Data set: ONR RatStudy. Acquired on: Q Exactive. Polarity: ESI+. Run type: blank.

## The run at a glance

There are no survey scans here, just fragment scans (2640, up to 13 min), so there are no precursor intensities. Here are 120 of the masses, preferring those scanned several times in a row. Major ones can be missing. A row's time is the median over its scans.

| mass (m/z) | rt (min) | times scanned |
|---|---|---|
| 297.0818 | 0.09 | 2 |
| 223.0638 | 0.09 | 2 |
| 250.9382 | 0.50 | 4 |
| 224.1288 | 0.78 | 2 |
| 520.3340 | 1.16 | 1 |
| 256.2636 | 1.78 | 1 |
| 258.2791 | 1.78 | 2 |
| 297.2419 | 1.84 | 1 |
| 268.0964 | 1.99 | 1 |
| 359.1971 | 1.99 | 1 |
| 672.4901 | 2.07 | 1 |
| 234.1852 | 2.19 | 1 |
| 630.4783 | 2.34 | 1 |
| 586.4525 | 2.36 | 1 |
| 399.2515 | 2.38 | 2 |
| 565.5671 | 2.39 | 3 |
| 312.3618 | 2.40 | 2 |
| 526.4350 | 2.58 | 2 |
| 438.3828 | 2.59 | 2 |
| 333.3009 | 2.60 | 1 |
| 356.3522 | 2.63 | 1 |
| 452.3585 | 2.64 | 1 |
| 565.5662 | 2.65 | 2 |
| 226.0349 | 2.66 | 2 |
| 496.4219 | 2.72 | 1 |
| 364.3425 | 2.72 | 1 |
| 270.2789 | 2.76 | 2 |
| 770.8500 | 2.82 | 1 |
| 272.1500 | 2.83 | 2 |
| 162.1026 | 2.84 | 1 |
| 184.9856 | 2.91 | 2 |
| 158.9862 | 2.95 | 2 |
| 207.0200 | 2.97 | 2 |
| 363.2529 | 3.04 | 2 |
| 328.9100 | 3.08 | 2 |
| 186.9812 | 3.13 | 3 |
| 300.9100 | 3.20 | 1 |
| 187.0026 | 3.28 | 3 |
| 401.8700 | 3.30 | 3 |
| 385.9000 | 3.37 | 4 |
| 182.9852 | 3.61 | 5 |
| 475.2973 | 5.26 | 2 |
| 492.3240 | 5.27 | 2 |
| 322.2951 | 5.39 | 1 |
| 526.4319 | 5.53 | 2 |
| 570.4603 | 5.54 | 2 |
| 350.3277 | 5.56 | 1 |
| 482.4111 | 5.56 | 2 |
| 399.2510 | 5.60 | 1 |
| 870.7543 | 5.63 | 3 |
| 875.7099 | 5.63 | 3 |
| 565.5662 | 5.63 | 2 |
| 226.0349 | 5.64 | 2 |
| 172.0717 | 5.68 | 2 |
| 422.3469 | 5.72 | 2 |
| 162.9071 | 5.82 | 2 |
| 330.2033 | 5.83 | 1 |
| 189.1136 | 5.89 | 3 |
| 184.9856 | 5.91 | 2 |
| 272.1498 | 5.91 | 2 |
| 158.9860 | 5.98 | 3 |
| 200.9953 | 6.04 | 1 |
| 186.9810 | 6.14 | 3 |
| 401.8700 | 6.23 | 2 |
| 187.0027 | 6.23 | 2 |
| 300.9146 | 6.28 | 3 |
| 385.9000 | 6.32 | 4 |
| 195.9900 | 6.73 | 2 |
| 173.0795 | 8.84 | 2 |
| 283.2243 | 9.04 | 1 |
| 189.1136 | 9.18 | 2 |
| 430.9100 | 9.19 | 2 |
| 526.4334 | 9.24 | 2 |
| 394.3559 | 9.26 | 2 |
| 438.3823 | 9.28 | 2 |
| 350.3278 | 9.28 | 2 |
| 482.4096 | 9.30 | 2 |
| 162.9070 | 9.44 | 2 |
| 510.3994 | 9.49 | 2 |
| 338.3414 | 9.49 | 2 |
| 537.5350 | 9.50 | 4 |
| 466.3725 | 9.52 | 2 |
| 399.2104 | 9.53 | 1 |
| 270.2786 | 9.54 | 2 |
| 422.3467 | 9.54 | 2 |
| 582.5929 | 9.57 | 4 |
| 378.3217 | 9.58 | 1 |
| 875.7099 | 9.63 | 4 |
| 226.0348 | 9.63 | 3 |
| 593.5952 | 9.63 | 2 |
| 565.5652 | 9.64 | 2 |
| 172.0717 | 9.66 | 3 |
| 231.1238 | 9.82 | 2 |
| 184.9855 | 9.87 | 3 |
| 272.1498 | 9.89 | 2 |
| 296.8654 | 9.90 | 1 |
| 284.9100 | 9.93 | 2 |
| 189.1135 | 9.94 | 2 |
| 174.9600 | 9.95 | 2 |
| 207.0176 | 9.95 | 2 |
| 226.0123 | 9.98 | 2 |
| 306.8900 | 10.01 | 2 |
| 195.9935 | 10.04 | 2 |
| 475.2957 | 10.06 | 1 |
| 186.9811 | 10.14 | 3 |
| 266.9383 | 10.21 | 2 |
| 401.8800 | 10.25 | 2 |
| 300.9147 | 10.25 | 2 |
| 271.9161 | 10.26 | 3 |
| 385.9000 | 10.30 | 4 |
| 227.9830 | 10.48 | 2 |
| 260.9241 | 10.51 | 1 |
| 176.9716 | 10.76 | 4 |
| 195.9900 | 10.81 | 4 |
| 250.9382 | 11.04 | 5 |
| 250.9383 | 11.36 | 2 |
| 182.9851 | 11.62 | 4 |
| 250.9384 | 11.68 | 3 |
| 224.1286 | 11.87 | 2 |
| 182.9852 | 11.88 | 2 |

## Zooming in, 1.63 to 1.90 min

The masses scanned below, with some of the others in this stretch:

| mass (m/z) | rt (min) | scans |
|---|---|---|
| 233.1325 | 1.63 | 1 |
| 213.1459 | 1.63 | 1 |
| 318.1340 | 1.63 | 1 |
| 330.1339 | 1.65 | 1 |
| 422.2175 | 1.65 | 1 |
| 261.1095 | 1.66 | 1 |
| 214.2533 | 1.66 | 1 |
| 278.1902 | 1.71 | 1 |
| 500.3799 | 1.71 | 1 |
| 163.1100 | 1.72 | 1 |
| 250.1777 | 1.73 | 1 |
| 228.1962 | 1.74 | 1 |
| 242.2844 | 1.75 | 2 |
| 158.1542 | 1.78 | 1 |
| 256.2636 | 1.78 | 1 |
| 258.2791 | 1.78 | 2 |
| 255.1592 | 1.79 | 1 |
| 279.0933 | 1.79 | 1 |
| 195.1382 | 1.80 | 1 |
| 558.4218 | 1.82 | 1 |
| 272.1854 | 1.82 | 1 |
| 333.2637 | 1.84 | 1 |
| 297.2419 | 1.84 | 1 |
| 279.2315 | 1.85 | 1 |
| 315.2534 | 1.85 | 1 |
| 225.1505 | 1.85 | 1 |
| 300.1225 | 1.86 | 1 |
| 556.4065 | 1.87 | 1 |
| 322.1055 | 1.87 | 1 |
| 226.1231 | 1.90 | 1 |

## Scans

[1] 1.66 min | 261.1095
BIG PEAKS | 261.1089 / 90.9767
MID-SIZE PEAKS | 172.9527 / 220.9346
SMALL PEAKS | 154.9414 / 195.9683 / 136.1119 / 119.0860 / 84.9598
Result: Reads as inorganic or metal-containing ion.

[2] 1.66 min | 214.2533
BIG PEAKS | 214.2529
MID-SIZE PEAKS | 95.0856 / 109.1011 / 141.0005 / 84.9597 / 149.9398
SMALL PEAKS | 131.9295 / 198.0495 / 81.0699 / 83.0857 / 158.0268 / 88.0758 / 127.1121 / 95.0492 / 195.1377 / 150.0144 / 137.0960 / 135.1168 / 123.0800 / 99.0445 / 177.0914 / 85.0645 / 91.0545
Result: Ion formula C14H32N+; adduct and structure open. A better scan would help confirm this.

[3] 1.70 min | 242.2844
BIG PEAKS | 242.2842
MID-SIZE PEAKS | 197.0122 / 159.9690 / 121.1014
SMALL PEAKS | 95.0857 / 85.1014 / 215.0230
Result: Ion formula probably C16H36N+.

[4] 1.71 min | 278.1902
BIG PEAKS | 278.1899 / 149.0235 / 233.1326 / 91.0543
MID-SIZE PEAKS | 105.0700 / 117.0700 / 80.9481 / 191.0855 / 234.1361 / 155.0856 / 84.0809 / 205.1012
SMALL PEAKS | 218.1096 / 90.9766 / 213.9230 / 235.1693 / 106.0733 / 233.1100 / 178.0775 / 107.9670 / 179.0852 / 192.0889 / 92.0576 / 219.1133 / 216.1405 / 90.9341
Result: Ion formula C20H24N+; adduct and structure open. Likely class: Dibenzocycloheptenes.
Assigned peaks: 278.1899 precursor | 233.1326 C18H17+ (C2H7N lost) | 205.1012 C16H13+ (C4H11N lost) | 191.0855 C15H11+ (C5H13N lost) | 155.0856 C12H11+ (C8H13N lost) | 117.0700 C9H9+ (C11H15N lost) | 105.0700 C8H9+ (C12H15N lost) | 91.0543 C7H7+ (C13H17N lost) | 84.0809 C5H10N+ (C15H14 lost)

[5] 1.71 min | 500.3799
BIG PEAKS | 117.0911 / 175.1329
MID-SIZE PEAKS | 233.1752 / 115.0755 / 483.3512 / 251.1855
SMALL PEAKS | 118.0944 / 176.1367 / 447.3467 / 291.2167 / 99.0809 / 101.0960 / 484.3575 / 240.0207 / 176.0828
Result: Tentatively PPG (8), CC(O)COC(C)COC(C)COC(C)COC(C)COC(C)COC(C)COC(C)CO (C24H50O9, [M+NH4]+). Likely class: Organooxygen compounds.
Ranked candidates for C24H50O9 [M+NH4]+: PPG (8), CC(O)COC(C)COC(C)COC(C)COC(C)COC(C)COC(C)COC(C)CO 51% | OCCCOCCCOCCCOCCCOCCCOCCCOCCCOCCCO 5% | CC(O)COC(C)COC(C)COC(C)COCC(C)OCC(C)OCC(C)OCC(C)O 4% | not listed 40%
Assigned peaks: 483.3512 C24H51O9+ (NH3 lost) | 251.1855 C12H27O5+ | 233.1752 C12H25O4+ | 175.1329 C9H19O3+ | 117.0911 C6H13O2+ | 115.0755 C6H11O2+

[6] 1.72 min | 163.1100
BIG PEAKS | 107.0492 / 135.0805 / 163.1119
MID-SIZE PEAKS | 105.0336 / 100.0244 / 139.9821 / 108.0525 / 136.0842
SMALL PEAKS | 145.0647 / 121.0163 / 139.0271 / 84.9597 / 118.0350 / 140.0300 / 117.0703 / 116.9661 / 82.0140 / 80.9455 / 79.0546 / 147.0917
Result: Likely formula C11H14O ([M+H]+, ion C11H15O+).
Assigned peaks: 163.1119 precursor | 135.0805 C9H11O+ (C2H4 lost) | 107.0492 C7H7O+ (C4H8 lost) | 105.0336 C7H5O+ (C4H10 lost)

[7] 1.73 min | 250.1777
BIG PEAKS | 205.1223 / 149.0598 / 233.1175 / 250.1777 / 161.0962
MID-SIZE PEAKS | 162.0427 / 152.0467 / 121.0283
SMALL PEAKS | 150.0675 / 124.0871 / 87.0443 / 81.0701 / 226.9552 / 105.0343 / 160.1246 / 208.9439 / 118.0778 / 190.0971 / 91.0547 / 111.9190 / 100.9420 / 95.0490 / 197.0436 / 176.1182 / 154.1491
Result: Ion formula C13H25NNaO2+; adduct and structure open. This ion alone may not settle the call. Much of the strong signal is not assigned to this ion.

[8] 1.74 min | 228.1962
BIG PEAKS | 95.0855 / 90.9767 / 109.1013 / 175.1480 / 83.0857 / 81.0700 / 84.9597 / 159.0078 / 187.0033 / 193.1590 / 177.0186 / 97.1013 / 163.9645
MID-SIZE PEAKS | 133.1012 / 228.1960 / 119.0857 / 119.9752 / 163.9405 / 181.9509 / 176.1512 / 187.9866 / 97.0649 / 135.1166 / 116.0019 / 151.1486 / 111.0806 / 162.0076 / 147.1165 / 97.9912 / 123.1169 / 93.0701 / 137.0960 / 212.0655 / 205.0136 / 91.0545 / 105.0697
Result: Ion formula probably C13H26NO2+.
Assigned peaks: 228.1960 precursor | 193.1590 C13H21O+ (H2O + NH3 lost) | 175.1480 C13H19+ (2 H2O + NH3 lost) | 151.1486 C11H19+ (C2H7NO2 lost) | 147.1165 C11H15+ | 135.1166 C10H15+ | 133.1012 C10H13+ | 123.1169 C9H15+ (C4H11NO2 lost) | 119.0857 C9H11+ | 111.0806 C7H11O+ (C6H15NO lost) | 109.1013 C8H13+ (C5H13NO2 lost) | 105.0697 C8H9+ | 97.1013 C7H13+ (C6H13NO2 lost) | 97.0649 C6H9O+ (C7H17NO lost) | 95.0855 C7H11+ (C6H15NO2 lost) | 93.0701 C7H9+ | 91.0545 C7H7+ | 83.0857 C6H11+ (C7H15NO2 lost) | 81.0700 C6H9+ (C7H17NO2 lost)

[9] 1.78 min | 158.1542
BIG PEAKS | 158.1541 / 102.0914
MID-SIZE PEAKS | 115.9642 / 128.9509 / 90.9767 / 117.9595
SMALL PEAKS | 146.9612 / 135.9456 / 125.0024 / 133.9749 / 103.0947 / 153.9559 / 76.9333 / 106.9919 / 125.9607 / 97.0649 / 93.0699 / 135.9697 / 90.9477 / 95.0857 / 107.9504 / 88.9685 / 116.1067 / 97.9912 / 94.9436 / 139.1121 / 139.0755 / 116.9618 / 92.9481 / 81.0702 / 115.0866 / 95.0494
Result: Likely formula C9H19NO ([M+H]+, ion C9H20NO+).

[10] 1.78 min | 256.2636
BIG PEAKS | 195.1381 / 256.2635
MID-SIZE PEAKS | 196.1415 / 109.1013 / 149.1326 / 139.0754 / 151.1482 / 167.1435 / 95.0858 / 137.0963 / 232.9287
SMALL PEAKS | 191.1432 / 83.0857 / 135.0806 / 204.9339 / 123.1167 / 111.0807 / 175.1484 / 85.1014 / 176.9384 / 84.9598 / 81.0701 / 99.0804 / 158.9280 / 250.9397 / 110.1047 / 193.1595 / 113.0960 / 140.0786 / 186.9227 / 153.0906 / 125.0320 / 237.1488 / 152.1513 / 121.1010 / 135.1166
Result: Ion formula C16H34NO+; adduct and structure open. A better scan would help confirm this. Much of the strong signal is not assigned to this ion.

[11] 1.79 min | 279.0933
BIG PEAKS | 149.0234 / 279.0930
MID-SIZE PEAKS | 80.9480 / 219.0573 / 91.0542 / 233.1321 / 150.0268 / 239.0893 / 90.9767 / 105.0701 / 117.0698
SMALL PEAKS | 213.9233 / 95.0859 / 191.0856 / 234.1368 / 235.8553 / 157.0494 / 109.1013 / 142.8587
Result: Ion formula C18H16OP+; adduct and structure open. Much of the strong signal is not assigned to this ion.

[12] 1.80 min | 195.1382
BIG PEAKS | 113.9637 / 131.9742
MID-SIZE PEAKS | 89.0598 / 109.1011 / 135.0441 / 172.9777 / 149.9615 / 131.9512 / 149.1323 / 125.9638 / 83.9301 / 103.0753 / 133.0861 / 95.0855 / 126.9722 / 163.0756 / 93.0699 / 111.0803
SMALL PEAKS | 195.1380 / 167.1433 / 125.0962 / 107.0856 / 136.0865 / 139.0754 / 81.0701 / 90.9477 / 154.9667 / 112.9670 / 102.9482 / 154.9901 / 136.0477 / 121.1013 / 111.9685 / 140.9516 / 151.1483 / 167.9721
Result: Likely formula C12H18O2 ([M+H]+, ion C12H19O2+). Much of the strong signal is not assigned to this ion.

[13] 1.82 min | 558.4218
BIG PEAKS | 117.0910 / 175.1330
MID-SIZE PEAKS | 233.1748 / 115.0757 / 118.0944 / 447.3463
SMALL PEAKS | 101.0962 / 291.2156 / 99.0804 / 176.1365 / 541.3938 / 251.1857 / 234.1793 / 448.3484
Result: [M+NH4]+ of C27H56O10; a weak lead is PPG (9), CC(O)COC(C)COC(C)COC(C)COC(C)COC(C)COC(C)COC(C)COC(C)CO or something close to it. Likely class: Organooxygen compounds.
Ranked candidates for C27H56O10 [M+NH4]+: PPG (9), CC(O)COC(C)COC(C)COC(C)COC(C)COC(C)COC(C)COC(C)COC(C)CO 34% | not listed 66%
Assigned peaks: 291.2156 C15H31O5+ | 233.1748 C12H25O4+ | 175.1330 C9H19O3+ | 117.0910 C6H13O2+ | 115.0757 C6H11O2+ | 101.0962 C6H13O+ | 99.0804 C6H11O+

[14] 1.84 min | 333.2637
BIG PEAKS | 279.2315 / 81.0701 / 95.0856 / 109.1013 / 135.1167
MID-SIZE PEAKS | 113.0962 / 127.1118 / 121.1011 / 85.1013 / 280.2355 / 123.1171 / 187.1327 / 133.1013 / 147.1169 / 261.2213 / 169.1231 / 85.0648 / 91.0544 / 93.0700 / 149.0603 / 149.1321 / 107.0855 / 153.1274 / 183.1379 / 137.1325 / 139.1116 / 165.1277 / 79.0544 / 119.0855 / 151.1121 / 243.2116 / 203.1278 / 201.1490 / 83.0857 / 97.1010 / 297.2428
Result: Likely formula C18H36O5 ([M+H]+, ion C18H37O5+). Likely class: Fatty Acyls.
Ranked candidates for C18H36O5 [M+H]+: 9,11,12-trihydroxyoctadecanoic acid, CCCCCCC(O)C(O)CC(O)CCCCCCCC(=O)O 9% | 10,11,12-trihydroxyoctadecanoic acid, CCCCCCC(O)C(O)C(O)CCCCCCCCC(=O)O 6% | 9,10,12-trihydroxyoctadecanoic acid, CCCCCCC(O)CC(O)C(O)CCCCCCCC(=O)O 5% | not listed 80%
Assigned peaks: 297.2428 C18H33O3+ (2 H2O lost) | 279.2315 C18H31O2+ (3 H2O lost) | 261.2213 C18H29O+ | 243.2116 C18H27+ | 203.1278 C10H19O4+ (C8H18O lost) | 201.1490 C11H21O3+ (C7H16O2 lost) | 187.1327 C10H19O3+ (C8H18O2 lost) | 183.1379 C11H19O2+ | 169.1231 C10H17O2+ | 165.1277 C11H17O+ | 153.1274 C10H17O+ | 151.1121 C10H15O+ | 149.1321 C11H17+ | 147.1169 C11H15+ | 139.1116 C9H15O+ | 137.1325 C10H17+ | 135.1167 C10H15+ | 133.1013 C10H13+ | 127.1118 C8H15O+ | 123.1171 C9H15+ | 121.1011 C9H13+ | 119.0855 C9H11+ | 113.0962 C7H13O+ | 109.1013 C8H13+ | 107.0855 C8H11+ | 97.1010 C7H13+ | 95.0856 C7H11+ | 93.0700 C7H9+ | 91.0544 C7H7+ | 85.1013 C6H13+ | 85.0648 C5H9O+ | 83.0857 C6H11+ | 81.0701 C6H9+ | 79.0544 C6H7+

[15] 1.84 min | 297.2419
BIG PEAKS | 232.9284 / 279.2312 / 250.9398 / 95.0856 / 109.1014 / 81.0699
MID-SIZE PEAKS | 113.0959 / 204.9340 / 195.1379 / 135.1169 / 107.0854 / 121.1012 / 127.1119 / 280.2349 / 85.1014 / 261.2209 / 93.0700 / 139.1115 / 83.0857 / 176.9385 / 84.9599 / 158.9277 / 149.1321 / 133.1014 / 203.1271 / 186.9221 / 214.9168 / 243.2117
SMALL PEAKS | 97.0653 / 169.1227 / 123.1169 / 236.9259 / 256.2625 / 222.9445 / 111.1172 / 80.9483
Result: Appears at about the same time as scan 14, and the two masses fit one molecule, C18H36O5, as [M+H]+ there and [M+H-2H2O]+ here. The ion is then C18H33O3+.
Assigned peaks: 279.2312 C18H31O2+ (H2O lost) | 261.2209 C18H29O+ (2 H2O lost) | 243.2117 C18H27+ (3 H2O lost) | 195.1379 C12H19O2+ (C6H14O lost) | 169.1227 C10H17O2+ (C8H16O lost) | 149.1321 C11H17+ (C7H16O3 lost) | 139.1115 C9H15O+ (C9H18O2 lost) | 135.1169 C10H15+ (C8H18O3 lost) | 133.1014 C10H13+ | 127.1119 C8H15O+ (C10H18O2 lost) | 123.1169 C9H15+ (C9H18O3 lost) | 121.1012 C9H13+ (C9H20O3 lost) | 113.0959 C7H13O+ (C11H20O2 lost) | 109.1014 C8H13+ (C10H20O3 lost) | 107.0854 C8H11+ (C10H22O3 lost) | 97.0653 C6H9O+ | 95.0856 C7H11+ | 93.0700 C7H9+ | 85.1014 C6H13+ | 83.0857 C6H11+ | 81.0699 C6H9+

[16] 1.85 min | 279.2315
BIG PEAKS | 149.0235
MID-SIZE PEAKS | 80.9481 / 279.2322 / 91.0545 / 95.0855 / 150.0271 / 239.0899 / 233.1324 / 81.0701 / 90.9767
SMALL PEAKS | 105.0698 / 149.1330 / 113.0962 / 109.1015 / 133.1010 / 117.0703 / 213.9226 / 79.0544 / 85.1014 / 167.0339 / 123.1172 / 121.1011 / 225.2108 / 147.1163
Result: Ion formula C18H31O2+; adduct and structure open. Much of the strong signal is not assigned to this ion.

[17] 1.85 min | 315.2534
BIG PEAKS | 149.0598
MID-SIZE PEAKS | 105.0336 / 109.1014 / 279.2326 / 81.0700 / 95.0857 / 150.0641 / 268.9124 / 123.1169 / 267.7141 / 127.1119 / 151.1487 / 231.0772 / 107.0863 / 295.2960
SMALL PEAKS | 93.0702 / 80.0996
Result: Ion formula probably C18H35O4+.

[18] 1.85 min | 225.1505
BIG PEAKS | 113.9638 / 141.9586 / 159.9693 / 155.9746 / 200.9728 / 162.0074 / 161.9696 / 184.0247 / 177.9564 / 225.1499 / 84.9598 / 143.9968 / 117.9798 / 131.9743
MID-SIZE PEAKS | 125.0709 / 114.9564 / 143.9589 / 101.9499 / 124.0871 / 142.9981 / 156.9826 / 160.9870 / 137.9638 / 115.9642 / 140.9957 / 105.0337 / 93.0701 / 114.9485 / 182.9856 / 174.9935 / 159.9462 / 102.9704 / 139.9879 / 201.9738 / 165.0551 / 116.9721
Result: Unknown.

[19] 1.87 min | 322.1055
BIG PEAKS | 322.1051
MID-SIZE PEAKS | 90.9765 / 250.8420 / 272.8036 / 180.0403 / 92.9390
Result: Ion formula probably C17H17NNaO4+.

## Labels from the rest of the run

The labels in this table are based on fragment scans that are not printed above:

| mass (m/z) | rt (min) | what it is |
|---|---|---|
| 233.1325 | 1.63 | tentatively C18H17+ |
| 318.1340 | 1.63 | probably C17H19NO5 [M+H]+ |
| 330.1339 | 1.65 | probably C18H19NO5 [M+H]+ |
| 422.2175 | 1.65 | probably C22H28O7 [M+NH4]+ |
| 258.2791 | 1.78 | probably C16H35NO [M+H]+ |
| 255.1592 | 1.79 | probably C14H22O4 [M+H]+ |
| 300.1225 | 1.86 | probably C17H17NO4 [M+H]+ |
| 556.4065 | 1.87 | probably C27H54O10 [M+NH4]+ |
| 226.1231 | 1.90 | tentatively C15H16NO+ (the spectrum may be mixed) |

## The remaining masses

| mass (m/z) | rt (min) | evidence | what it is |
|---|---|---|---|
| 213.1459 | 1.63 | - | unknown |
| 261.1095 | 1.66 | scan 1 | probably an inorganic or metal-containing ion |
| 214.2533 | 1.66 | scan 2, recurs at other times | probably C14H32N+ (perhaps background, or a peak's tail) |
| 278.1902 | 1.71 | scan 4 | C20H24N+ |
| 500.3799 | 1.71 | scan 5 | tentatively PPG (8), C24H50O9 [M+NH4]+, usually a lab contaminant |
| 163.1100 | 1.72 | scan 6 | probably C11H14O [M+H]+ |
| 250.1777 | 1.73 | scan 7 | probably C13H25NNaO2+ (the spectrum may be mixed) |
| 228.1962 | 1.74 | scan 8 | tentatively C13H26NO2+ |
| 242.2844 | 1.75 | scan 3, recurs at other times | tentatively C16H36N+ (perhaps background, or a peak's tail) |
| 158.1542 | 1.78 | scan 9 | probably C9H19NO [M+H]+ |
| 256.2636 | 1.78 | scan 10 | probably C16H34NO+ (the spectrum may be mixed) |
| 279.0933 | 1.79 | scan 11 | probably C18H16OP+ (the spectrum may be mixed) |
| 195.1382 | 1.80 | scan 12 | probably C12H18O2 [M+H]+ (the spectrum may be mixed) |
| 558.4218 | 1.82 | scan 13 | tentatively PPG (9) or an isomer, C27H56O10 [M+NH4]+, usually a lab contaminant |
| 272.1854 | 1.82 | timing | probably [M+NH4]+ of the molecule that gives 255.1592 (C14H22O4) |
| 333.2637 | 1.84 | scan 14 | probably C18H36O5 [M+H]+ |
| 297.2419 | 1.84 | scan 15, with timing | probably [M+H-2H2O]+ of the molecule that gives 333.2637 (C18H36O5) |
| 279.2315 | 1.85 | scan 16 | probably C18H31O2+ (the spectrum may be mixed) |
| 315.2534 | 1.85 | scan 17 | tentatively C18H35O4+ |
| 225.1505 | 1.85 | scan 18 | unknown |
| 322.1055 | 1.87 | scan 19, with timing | probably [M+Na]+ of the molecule that gives 300.1225 (C17H17NO4) |

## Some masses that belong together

- At 1.79 min, 2 masses probably come from one molecule, C14H22O4: 255.1592 [M+H]+ and 272.1854 [M+NH4]+.
- At 1.84 min, 2 masses probably come from one molecule, C18H36O5: 333.2637 [M+H]+ and 297.2419 [M+H-2H2O]+.
- At 1.86 min, 2 masses probably come from one molecule, C17H17NO4: 300.1225 [M+H]+ and 322.1055 [M+Na]+.